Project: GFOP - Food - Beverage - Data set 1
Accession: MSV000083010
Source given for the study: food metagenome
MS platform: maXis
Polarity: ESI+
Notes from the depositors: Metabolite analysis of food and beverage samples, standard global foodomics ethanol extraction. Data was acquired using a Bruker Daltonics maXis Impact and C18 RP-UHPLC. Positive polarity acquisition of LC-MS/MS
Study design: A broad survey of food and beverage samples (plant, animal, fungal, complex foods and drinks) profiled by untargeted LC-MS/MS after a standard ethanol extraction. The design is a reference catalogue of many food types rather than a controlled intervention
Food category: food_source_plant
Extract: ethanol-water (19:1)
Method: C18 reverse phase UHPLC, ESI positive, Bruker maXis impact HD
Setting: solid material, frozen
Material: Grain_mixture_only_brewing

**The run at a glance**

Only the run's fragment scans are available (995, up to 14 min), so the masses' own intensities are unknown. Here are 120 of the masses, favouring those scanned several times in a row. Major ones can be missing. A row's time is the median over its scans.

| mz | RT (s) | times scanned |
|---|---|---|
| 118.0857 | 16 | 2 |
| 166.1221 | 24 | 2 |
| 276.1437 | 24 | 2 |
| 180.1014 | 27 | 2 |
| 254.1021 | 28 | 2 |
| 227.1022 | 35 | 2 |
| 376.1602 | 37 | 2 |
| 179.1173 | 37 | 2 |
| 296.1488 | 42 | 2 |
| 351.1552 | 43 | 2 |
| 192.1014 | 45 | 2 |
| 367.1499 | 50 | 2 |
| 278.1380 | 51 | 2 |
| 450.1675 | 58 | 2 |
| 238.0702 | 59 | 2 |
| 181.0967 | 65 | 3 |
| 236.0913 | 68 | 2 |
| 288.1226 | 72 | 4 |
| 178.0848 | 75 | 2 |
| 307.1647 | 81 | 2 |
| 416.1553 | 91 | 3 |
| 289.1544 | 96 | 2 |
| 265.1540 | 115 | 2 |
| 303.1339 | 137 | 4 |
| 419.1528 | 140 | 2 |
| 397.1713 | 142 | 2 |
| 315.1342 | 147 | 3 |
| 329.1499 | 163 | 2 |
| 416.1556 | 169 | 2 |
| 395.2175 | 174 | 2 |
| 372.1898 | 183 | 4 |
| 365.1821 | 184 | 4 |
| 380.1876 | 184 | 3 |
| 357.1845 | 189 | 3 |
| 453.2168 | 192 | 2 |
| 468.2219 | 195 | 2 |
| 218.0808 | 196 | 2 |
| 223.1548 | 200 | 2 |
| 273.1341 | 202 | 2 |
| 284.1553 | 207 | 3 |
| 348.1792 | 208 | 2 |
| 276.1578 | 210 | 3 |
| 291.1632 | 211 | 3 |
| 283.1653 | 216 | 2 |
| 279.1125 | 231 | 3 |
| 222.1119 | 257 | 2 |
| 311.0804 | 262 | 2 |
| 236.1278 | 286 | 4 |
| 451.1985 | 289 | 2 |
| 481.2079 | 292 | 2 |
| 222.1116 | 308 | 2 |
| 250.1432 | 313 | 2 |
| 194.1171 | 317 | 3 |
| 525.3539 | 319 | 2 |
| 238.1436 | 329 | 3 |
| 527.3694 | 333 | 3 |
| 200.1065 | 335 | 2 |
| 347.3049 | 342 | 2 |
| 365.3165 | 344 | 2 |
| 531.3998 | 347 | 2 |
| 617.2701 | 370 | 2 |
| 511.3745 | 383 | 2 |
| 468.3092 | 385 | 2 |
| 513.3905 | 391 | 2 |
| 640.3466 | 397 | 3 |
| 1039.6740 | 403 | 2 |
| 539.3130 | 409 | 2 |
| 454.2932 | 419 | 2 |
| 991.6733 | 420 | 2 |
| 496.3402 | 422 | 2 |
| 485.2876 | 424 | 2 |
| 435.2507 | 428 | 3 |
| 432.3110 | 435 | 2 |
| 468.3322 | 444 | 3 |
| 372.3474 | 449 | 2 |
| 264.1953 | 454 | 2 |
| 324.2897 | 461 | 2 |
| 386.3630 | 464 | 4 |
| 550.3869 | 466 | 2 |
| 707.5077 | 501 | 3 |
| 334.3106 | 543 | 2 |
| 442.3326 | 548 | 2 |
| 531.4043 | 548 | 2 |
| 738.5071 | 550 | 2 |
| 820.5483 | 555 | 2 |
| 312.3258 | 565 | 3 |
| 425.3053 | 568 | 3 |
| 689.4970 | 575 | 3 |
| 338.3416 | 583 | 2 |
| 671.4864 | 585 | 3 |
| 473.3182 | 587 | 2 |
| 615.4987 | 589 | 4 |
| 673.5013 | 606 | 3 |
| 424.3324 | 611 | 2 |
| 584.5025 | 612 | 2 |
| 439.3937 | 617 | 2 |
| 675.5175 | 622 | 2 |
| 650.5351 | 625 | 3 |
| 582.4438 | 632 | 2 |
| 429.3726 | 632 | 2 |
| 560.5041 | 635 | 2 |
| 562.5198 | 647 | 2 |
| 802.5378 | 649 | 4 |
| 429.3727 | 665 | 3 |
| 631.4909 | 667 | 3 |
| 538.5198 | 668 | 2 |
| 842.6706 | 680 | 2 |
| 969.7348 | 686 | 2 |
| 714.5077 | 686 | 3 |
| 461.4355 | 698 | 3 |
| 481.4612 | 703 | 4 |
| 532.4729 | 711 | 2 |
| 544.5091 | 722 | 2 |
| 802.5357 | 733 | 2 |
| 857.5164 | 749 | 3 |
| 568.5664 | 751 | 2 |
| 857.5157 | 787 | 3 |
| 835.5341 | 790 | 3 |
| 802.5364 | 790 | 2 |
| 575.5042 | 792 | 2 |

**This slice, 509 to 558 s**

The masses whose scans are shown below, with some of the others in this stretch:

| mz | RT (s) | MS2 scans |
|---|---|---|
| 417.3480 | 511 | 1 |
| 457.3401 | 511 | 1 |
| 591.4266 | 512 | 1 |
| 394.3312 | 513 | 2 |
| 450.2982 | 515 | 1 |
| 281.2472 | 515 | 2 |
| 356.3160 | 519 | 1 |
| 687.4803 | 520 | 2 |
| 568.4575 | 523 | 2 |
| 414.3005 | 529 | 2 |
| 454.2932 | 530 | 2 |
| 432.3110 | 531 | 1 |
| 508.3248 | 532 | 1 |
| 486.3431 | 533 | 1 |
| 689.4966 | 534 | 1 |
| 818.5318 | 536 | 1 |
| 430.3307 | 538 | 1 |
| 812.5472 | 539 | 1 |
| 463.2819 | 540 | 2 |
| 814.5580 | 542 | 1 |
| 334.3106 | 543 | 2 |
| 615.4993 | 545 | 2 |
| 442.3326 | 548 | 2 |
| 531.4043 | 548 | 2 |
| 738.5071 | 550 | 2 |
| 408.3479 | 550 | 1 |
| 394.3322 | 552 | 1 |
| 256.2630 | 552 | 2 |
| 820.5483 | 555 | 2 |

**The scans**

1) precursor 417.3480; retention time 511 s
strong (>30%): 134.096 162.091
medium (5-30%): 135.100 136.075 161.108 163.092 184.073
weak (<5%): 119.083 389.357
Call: Ranked ion formulas (unconfirmed): C26H45N2O2+ 0.73. If right, neutral C26H44N2O2, [M+H]+. If C26H45N2O2+: peaks explained: 162.091 C10H12NO+, 161.108 C10H13N2+, 136.075 C8H10NO+, 134.096 C9H12N+. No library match.

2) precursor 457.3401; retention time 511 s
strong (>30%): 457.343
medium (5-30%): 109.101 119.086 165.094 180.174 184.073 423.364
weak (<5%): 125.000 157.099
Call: Small ions: 119.086 C9H11+, 109.101 C8H13+. No confident formula. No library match.

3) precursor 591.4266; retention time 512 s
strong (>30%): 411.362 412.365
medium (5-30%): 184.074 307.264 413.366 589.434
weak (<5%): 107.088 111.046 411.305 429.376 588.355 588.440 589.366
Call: Ion C35H59O7+, likely [M+H]+ of C35H58O7; structure open. Confidence 0.93.
Structure candidates for C35H58O7 [M+H]+, most likely first: 0.47 CCC(CCC(C)C1CCC2C3C(=O)C=C4CC(OC5OC(CO)C(O)C(O)C5O)CCC4(C)C3CCC12C)C(C)C | 0.53 other
Peaks: 411.362: C29H47O+ | 307.264: C20H35O2+

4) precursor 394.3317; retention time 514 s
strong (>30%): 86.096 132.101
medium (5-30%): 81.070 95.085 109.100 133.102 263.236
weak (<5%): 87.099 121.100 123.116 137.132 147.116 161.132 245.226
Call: A weak lead: FA 18:2 amide of leucine, C24H43NO3, [M+H]+. Confidence 0.51.
Peaks: 263.236: C18H31O+ | 132.101: C6H14NO2+ | 121.100: C9H13+ | 109.100: C8H13+ | 95.085: C7H11+ | 86.096: C5H12N+ | 81.070: C6H9+

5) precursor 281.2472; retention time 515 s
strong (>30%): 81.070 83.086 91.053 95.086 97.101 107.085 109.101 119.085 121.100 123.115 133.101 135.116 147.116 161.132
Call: The ion is C18H33O2+. Confidence 1.00. Likely class: Fatty Acyls.
Peaks: 147.116: C11H15+ | 135.116: C10H15+ | 133.101: C10H13+ | 121.100: C9H13+ | 119.085: C9H11+ | 109.101: C8H13+ | 107.085: C8H11+ | 97.101: C7H13+ | 95.086: C7H11+ | 91.053: C7H7+ | 83.086: C6H11+ | 81.070: C6H9+

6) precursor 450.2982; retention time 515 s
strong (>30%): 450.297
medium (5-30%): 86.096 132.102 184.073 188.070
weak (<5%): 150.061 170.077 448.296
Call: A weak lead: LPC 14:0, C22H46NO7P, [M+H-H2O]+. Confidence 0.56.
Peaks: 188.070: C11H10NO2+ | 184.073: C5H15NO4P+ | 132.102: C6H14NO2+ | 86.096: C5H12N+

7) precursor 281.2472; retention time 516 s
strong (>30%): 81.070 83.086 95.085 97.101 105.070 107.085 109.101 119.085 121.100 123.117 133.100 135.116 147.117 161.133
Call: The ion is C18H33O2+. Confidence 1.00. Likely class: Fatty Acyls.
Peaks: 147.117: C11H15+ | 135.116: C10H15+ | 133.100: C10H13+ | 123.117: C9H15+ | 121.100: C9H13+ | 119.085: C9H11+ | 109.101: C8H13+ | 107.085: C8H11+ | 105.070: C8H9+ | 97.101: C7H13+ | 95.085: C7H11+ | 81.070: C6H9+

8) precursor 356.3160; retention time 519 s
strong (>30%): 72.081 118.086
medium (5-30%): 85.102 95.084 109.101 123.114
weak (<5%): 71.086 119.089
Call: Ion C21H42NO3+, likely [M+H]+ of C21H41NO3; structure open. Confidence 0.97.
Peaks: 118.086: C5H12NO2+ | 109.101: C8H13+ | 72.081: C4H10N+ | 71.086: C5H11+

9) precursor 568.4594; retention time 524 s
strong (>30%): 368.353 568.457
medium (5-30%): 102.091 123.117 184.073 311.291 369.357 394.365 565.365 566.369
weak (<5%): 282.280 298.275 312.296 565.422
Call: Ion formula probably C33H62NO6+. A better scan would help confirm this.

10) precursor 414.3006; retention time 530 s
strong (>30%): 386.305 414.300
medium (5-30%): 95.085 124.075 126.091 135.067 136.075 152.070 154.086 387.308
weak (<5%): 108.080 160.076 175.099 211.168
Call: The ion is best explained as C26H40NO3+.
Peaks: 414.300: C26H40NO3+ precursor | 386.305: C25H40NO2+ | 211.168: C13H23O2+ | 160.076: C10H10NO+ | 154.086: C8H12NO2+ | 152.070: C8H10NO2+ | 136.075: C8H10NO+ | 126.091: C7H12NO+ | 124.075: C7H10NO+ | 108.080: C7H10N+ | 95.085: C7H11+

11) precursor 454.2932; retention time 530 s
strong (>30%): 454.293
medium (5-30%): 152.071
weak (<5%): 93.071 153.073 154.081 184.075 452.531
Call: Ion C26H41NNaO4+, likely [M+Na]+ of C26H41NO4; structure open. This ion alone may not settle the call. Confidence 0.79.
Peaks: 454.293: C26H41NNaO4+ precursor | 184.075: C12H10NO+ | 152.071: C8H10NO2+

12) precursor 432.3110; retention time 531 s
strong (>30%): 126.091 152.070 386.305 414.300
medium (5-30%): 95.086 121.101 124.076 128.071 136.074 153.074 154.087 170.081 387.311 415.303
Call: Appears at about the same time as scan 11, and together they fit one molecule, C26H41NO4, as [M+Na]+ there and [M+H]+ here. So this ion is probably C26H42NO4+.
Peaks: 414.300: C26H40NO3+ | 386.305: C25H40NO2+ | 170.081: C8H12NO3+ | 154.087: C8H12NO2+ | 152.070: C8H10NO2+ | 128.071: C6H10NO2+ | 126.091: C7H12NO+ | 124.076: C7H10NO+ | 121.101: C9H13+

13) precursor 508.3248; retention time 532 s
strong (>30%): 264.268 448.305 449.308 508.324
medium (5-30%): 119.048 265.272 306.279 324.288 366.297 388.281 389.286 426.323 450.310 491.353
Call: Ion C26H47NNaO7+, likely [M+Na]+ of C26H47NO7; structure open. Confidence 0.97.
Structure candidates for C26H47NO7 [M+Na]+, most likely first: 0.33 [(2S,3S,4R)-2-acetamido-3,4-diacetyloxyoctadecyl] acetate, CCCCCCCCCCCCCCC(OC(C)=O)C(OC(C)=O)C(COC(C)=O)NC(C)=O | 0.07 CC(=O)NC(COC(C)=O)C(OC(C)=O)C(CCCCCCCCCCCC(C)C)OC(C)=O (in silico) | 0.05 [(2R,3R,6S)-2-acetamido-3,6-diacetyloxyoctadecyl] acetate, CCCCCCCCCCCCC(CCC(OC(C)=O)C(COC(C)=O)NC(C)=O)OC(C)=O | 0.55 other
Peaks: 508.324: C26H47NNaO7+ precursor | 448.305: C26H42NO5+ | 426.323: C24H44NO5+ | 366.297: C20H41NNaO3+ | 324.288: C20H38NO2+ | 306.279: C20H36NO+ | 264.268: C18H34N+ | 119.048: C8H7O+

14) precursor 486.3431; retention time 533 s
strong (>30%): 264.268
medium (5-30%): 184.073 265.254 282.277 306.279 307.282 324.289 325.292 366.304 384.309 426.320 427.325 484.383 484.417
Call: Appears at about the same time as scan 13, and together they fit one molecule, C26H47NO7, as [M+Na]+ there and [M+H]+ here. That would make the ion C26H48NO7+.
Structure candidates for C26H47NO7 [M+H]+, most likely first: 0.45 [(2S,3S,4R)-2-acetamido-3,4-diacetyloxyoctadecyl] acetate, CCCCCCCCCCCCCCC(OC(C)=O)C(OC(C)=O)C(COC(C)=O)NC(C)=O | 0.09 CC(=O)NC(COC(C)=O)C(OC(C)=O)C(CCCCCCCCCCCC(C)C)OC(C)=O (in silico) | 0.46 other
Peaks: 426.320: C24H44NO5+ | 384.309: C22H42NO4+ | 324.289: C20H38NO2+ | 306.279: C20H36NO+ | 282.277: C18H36NO+ | 264.268: C18H34N+

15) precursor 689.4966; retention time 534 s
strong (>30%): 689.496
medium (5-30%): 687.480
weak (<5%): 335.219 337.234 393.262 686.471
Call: Ranked ion formulas (unconfirmed): C39H70NaO8+ 0.36. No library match.

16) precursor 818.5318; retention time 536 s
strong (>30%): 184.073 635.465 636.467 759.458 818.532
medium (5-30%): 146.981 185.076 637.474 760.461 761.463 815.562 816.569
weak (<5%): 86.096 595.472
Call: Ion formula probably C44H78NNaO9P+. Confidence 0.83.
Peaks: 818.532: C44H78NNaO9P+ precursor | 759.458: C41H69NaO9P+ | 146.981: C2H5NaO4P+ | 86.096: C5H12N+

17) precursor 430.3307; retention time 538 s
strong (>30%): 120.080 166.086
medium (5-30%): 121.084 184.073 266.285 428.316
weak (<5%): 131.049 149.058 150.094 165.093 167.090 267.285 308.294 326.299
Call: Ion C27H44NO3+, likely [M+H]+ of C27H43NO3; structure open. Confidence 0.98.
Peaks: 266.285: C18H36N+ | 166.086: C9H12NO2+ | 131.049: C9H7O+ | 120.080: C8H10N+

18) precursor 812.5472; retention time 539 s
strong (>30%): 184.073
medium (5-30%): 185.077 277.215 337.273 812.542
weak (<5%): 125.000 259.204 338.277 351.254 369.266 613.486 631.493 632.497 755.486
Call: Ion formula probably C44H79NO10P+. Confidence 0.70. Likely class: Glycerophospholipids.
Peaks: 631.493: C39H67O6+ | 351.254: C21H35O4+ | 337.273: C21H37O3+ | 277.215: C18H29O2+ | 184.073: C5H15NO4P+

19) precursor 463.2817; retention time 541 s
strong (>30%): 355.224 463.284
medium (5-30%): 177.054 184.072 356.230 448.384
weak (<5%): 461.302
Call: Ranked ion formulas (unconfirmed): C23H44O7P+ 0.35. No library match.

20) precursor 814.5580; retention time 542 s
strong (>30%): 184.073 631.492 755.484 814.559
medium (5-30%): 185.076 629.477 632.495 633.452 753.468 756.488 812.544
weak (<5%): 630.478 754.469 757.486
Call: A weak lead: PC 36:4;O2, C44H80NO10P, [M+H]+. Confidence 0.61.
Peaks: 814.559: C44H81NO10P+ precursor | 755.484: C41H72O10P+ | 631.492: C39H67O6+ | 184.073: C5H15NO4P+

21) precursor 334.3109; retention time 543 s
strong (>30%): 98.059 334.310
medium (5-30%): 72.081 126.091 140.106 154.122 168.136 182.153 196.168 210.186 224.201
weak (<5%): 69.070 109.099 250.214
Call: The ion is C22H40NO+. Confidence 1.00. Likely class: Pyrrolidines.
Peaks: 334.310: C22H40NO+ precursor | 224.201: C14H26NO+ | 210.186: C13H24NO+ | 196.168: C12H22NO+ | 182.153: C11H20NO+ | 154.122: C9H16NO+ | 140.106: C8H14NO+ | 126.091: C7H12NO+ | 98.059: C5H8NO+ | 72.081: C4H10N+ | 69.070: C5H9+

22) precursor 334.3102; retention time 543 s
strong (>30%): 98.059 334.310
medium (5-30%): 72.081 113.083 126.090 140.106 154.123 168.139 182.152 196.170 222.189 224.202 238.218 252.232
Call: The ion is C22H40NO+. Confidence 1.00.
Peaks: 334.310: C22H40NO+ precursor | 252.232: C16H30NO+ | 224.202: C14H26NO+ | 196.170: C12H22NO+ | 168.139: C10H18NO+ | 154.123: C9H16NO+ | 140.106: C8H14NO+ | 98.059: C5H8NO+ | 72.081: C4H10N+

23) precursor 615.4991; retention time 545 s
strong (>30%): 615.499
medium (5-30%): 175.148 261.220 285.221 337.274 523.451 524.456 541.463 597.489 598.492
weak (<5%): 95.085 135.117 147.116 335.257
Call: Ion formula probably C39H67O5+. Confidence 0.83.
Peaks: 615.499: C39H67O5+ precursor | 597.489: C39H65O4+ | 524.456: C36H60O2+• | 523.451: C36H59O2+ | 337.274: C21H37O3+ | 335.257: C21H35O3+ | 285.221: C20H29O+ | 261.220: C18H29O+ | 175.148: C13H19+ | 147.116: C11H15+ | 95.085: C7H11+

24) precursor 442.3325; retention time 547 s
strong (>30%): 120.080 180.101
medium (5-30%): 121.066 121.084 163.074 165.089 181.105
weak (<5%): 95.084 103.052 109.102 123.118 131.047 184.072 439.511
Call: Small ions: 120.080 C8H10N+. No confident formula. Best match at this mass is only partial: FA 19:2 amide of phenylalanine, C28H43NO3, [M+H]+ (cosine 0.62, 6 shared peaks).

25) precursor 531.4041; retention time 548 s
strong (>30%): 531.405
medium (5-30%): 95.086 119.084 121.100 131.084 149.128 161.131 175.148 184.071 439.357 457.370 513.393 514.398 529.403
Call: Neutral losses: H2O to 513.393. Small ions: 149.128 C6H17N2O2+, 131.084 C10H11+. No confident formula. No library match.

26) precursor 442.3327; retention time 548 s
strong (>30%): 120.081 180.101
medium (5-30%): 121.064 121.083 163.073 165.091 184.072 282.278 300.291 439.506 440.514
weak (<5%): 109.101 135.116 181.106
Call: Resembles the [M+H]+ spectrum of FA 18:2 amide of phenylalanine (m/z 428.3159); the precursor differs by +CH2. Likely C28H43NO3, observed as [M+H]+. Most simply one more CH2 (methylated form or homolog), position undetermined. The formula is firmer than the structure.
Peaks: 180.101: C10H14NO2+ | 121.064: C8H9O+ | 120.081: C8H10N+ | 109.101: C8H13+

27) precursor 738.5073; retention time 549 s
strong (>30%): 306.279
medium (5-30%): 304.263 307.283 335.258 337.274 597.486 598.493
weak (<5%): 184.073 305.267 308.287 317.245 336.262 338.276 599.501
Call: Ion C41H73NO8P+, likely [M+H]+ of C41H72NO8P; structure open. Confidence 0.99. Likely class: Glycerophospholipids.
Peaks: 599.501: C39H67O4+ | 598.493: C35H69NO4P+ | 597.486: C39H65O4+ | 337.274: C21H37O3+ | 335.258: C21H35O3+ | 306.279: C20H36NO+ | 304.263: C20H34NO+ | 184.073: C5H15NO4P+

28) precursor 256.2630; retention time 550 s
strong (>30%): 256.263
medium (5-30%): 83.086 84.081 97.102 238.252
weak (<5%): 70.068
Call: Ion C16H34NO+, likely [M+H]+ of C16H33NO; structure open. Confidence 0.97.
Structure candidates for C16H33NO [M+H]+, most likely first: 0.09 1-aminohexadec-3-en-2-ol, CCCCCCCCCCCCC=CC(O)CN | 0.03 2-(tetradec-1-enylamino)ethanol, CCCCCCCCCCCCC=CNCCO | 0.88 other
Peaks: 256.263: C16H34NO+ precursor | 238.252: C16H32N+ | 97.102: C7H13+ | 84.081: C5H10N+ | 83.086: C6H11+

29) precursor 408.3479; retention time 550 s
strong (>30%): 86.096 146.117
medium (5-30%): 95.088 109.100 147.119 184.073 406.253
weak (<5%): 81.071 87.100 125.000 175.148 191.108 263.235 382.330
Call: Ranked ion formulas (unconfirmed): C25H46NO3+ 0.54. If right, neutral C25H45NO3, [M+H]+. If C25H46NO3+: peaks explained: 175.148 C13H19+, 146.117 C7H16NO2+, 86.096 C5H12N+. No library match.

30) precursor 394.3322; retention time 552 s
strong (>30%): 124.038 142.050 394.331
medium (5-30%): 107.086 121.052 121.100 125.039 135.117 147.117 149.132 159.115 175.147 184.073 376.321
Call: Neutral losses: H2O to 376.321. Small ions: 149.132 C11H17+, 147.117 C11H15+, 142.050 C6H8NO3+, 135.117 C10H15+, 121.100 C9H13+, 107.086 C8H11+. No confident formula. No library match.

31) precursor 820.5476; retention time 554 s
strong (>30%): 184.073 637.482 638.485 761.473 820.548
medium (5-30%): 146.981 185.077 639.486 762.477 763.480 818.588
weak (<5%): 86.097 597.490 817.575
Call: Ion C44H80NNaO9P+, likely [M+Na]+ of C44H80NO9P; structure open. Confidence 0.94. Likely class: Glycerophospholipids.
Peaks: 820.548: C44H80NNaO9P+ precursor | 761.473: C41H71NaO9P+ | 146.981: C2H5NaO4P+ | 86.097: C5H12N+

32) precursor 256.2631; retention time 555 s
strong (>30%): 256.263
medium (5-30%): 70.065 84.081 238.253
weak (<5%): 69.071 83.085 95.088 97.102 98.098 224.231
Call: Ion C16H34NO+, likely [M+H]+ of C16H33NO; structure open. Confidence 0.98.
Peaks: 256.263: C16H34NO+ precursor | 238.253: C16H32N+ | 97.102: C7H13+ | 84.081: C5H10N+ | 83.085: C6H11+ | 70.065: C4H8N+

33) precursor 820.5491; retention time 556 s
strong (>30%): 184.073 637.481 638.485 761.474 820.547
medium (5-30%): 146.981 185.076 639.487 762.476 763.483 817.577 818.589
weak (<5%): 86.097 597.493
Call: Ion C44H80NNaO9P+, likely [M+Na]+ of C44H80NO9P; structure open. Confidence 0.94. Likely class: Glycerophospholipids.
Peaks: 820.547: C44H80NNaO9P+ precursor | 763.483: C41H73NaO9P+ | 761.474: C41H71NaO9P+ | 146.981: C2H5NaO4P+ | 86.097: C5H12N+

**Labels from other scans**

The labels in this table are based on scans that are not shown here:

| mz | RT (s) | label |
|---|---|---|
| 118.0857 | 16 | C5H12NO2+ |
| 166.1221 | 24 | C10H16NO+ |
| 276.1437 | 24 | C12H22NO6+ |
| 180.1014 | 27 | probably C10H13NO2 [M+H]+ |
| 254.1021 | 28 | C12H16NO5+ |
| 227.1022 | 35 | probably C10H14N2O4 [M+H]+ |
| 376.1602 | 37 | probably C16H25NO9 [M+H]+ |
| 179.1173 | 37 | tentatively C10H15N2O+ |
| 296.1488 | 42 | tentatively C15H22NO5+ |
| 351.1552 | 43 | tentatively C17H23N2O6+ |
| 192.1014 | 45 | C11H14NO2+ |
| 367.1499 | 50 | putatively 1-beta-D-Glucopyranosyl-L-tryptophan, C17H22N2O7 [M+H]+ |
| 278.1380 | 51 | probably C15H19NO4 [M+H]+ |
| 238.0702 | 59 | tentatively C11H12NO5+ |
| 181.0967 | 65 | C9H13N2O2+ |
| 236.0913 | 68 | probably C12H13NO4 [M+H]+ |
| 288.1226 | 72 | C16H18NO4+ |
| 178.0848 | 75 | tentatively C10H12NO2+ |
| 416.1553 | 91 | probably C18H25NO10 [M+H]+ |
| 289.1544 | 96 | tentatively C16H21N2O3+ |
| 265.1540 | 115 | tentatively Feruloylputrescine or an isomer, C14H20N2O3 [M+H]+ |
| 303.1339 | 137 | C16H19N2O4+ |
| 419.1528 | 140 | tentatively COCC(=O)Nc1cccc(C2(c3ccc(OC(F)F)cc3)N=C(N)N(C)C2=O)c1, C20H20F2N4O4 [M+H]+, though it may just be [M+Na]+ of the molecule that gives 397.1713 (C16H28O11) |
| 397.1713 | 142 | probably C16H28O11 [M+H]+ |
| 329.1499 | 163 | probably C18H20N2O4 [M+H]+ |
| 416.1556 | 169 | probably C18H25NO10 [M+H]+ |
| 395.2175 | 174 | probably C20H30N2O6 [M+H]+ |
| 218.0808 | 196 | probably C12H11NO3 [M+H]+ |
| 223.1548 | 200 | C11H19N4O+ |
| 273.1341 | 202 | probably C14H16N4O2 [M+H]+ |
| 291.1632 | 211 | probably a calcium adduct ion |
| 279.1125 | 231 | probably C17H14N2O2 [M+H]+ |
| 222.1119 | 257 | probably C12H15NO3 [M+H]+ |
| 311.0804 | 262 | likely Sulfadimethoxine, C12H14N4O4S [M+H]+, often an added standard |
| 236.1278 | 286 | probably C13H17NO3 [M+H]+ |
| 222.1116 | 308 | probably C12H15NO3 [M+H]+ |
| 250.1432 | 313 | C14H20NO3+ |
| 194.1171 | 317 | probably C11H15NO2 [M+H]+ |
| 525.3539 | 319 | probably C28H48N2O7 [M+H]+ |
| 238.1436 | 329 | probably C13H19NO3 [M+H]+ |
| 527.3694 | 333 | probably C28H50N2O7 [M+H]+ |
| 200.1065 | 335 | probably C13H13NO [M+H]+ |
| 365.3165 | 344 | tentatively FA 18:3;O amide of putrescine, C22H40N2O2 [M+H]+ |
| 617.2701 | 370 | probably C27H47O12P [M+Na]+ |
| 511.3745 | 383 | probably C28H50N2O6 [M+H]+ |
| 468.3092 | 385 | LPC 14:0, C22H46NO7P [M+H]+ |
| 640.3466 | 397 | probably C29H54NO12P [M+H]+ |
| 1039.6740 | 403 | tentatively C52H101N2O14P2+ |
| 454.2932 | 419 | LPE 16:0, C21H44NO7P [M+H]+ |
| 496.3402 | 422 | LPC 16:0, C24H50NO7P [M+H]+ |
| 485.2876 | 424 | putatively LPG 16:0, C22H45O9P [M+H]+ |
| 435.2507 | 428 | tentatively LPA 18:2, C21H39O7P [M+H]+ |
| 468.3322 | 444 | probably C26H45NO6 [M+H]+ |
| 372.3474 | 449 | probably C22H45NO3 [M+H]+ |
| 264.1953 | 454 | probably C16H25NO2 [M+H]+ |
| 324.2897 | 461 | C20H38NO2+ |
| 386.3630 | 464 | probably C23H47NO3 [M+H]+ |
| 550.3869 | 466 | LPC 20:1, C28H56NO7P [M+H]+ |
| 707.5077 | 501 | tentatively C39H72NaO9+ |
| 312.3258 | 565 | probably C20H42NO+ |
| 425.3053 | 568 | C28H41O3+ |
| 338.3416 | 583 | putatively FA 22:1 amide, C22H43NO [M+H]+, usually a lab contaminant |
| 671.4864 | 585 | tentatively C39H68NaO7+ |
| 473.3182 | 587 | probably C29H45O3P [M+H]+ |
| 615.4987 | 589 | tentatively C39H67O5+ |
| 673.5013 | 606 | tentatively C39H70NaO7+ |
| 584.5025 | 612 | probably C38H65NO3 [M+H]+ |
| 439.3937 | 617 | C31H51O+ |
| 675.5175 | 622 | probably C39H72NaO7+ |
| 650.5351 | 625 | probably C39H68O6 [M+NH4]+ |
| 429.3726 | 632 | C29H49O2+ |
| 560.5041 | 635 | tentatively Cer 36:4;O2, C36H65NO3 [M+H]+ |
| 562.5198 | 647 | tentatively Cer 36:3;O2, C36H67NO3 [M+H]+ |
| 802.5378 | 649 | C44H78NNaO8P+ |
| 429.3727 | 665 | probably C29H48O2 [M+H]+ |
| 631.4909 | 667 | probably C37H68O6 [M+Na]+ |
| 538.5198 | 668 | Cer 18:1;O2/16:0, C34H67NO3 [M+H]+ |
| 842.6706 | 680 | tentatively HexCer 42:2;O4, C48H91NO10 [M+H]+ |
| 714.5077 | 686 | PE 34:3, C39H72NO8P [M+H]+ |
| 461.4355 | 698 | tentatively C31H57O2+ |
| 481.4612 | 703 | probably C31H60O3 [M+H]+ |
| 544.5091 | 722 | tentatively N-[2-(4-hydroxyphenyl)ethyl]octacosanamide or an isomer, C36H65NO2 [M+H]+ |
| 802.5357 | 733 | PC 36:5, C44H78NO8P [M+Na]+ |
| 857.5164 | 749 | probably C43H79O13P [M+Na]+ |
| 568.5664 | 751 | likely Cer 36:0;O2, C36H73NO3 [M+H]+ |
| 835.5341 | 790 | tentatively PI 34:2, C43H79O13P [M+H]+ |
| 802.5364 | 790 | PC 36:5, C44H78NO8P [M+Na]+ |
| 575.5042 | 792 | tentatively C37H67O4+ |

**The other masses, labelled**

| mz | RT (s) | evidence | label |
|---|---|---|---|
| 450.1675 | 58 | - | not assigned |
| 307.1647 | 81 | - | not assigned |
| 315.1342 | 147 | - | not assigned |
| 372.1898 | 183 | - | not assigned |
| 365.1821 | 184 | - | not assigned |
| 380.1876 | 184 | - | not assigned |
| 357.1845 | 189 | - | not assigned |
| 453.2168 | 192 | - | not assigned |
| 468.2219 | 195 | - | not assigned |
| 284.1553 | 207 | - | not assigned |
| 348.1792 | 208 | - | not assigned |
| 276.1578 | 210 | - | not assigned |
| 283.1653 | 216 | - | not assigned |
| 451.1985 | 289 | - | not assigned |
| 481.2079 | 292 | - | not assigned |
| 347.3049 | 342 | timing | probably [M+H-H2O]+ of the molecule that gives 365.3165 (tentatively FA 18:3;O amide of putrescine) |
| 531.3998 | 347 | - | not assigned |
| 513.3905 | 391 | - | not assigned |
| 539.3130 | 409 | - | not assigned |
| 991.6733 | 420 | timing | probably [2M+H]+ of the molecule that gives 496.3402 (LPC 16:0) |
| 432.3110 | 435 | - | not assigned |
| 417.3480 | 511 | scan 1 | not assigned |
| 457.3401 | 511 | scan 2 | not assigned |
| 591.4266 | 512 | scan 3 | probably C35H58O7 [M+H]+ |
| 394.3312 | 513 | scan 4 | tentatively FA 18:2 amide of leucine, C24H43NO3 [M+H]+ |
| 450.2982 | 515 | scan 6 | tentatively LPC 14:0, C22H46NO7P [M+H-H2O]+ |
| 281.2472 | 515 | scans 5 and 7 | C18H33O2+ |
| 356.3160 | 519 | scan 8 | probably C21H41NO3 [M+H]+ |
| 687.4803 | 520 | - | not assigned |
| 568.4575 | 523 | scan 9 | tentatively C33H62NO6+ |
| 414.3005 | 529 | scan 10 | C26H40NO3+ |
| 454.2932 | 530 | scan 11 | probably C26H41NO4 [M+Na]+ |
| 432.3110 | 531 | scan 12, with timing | probably [M+H]+ of the molecule that gives 454.2932 (C26H41NO4) |
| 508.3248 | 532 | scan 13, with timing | probably [M+Na]+ of the molecule that gives 486.3431 (C26H47NO7) |
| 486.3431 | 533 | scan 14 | probably C26H47NO7 [M+H]+ |
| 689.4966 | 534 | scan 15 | not assigned |
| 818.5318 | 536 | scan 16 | tentatively C44H78NNaO9P+ |
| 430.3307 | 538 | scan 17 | probably C27H43NO3 [M+H]+ |
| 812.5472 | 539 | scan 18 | tentatively C44H79NO10P+ |
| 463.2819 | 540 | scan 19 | not assigned |
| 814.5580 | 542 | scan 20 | tentatively PC 36:4;O2, C44H80NO10P [M+H]+ |
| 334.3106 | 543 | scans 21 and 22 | C22H40NO+ |
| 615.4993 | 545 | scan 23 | tentatively C39H67O5+ |
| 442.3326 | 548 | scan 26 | probably C28H43NO3 [M+H]+ |
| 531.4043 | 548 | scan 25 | not assigned |
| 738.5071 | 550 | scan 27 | probably C41H72NO8P [M+H]+ |
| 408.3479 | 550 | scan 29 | not assigned |
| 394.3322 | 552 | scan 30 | not assigned |
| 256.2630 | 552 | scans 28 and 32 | probably C16H33NO [M+H]+ |
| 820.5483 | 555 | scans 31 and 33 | probably C44H80NO9P [M+Na]+ |
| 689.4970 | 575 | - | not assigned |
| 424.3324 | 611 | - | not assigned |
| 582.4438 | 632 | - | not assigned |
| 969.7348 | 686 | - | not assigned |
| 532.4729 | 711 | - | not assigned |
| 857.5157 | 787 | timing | probably [M+Na]+ of the molecule that gives 835.5341 (tentatively PI 34:2) |

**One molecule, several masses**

- At 344 s, 2 masses probably come from one molecule, tentatively FA 18:3;O amide of putrescine (C22H40N2O2): 365.3165 [M+H]+ and 347.3049 [M+H-H2O]+.
- At 422 s, 2 masses probably come from one molecule, LPC 16:0 (C24H50NO7P): 496.3402 [M+H]+ and 991.6733 [2M+H]+.
- At 530 s, 2 masses probably come from one molecule, C26H41NO4: 454.2932 [M+Na]+ and 432.3110 [M+H]+.
- At 533 s, 2 masses probably come from one molecule, C26H47NO7: 486.3431 [M+H]+ and 508.3248 [M+Na]+.
- At 790 s, 2 masses probably come from one molecule, tentatively PI 34:2 (C43H79O13P): 835.5341 [M+H]+ and 857.5157 [M+Na]+.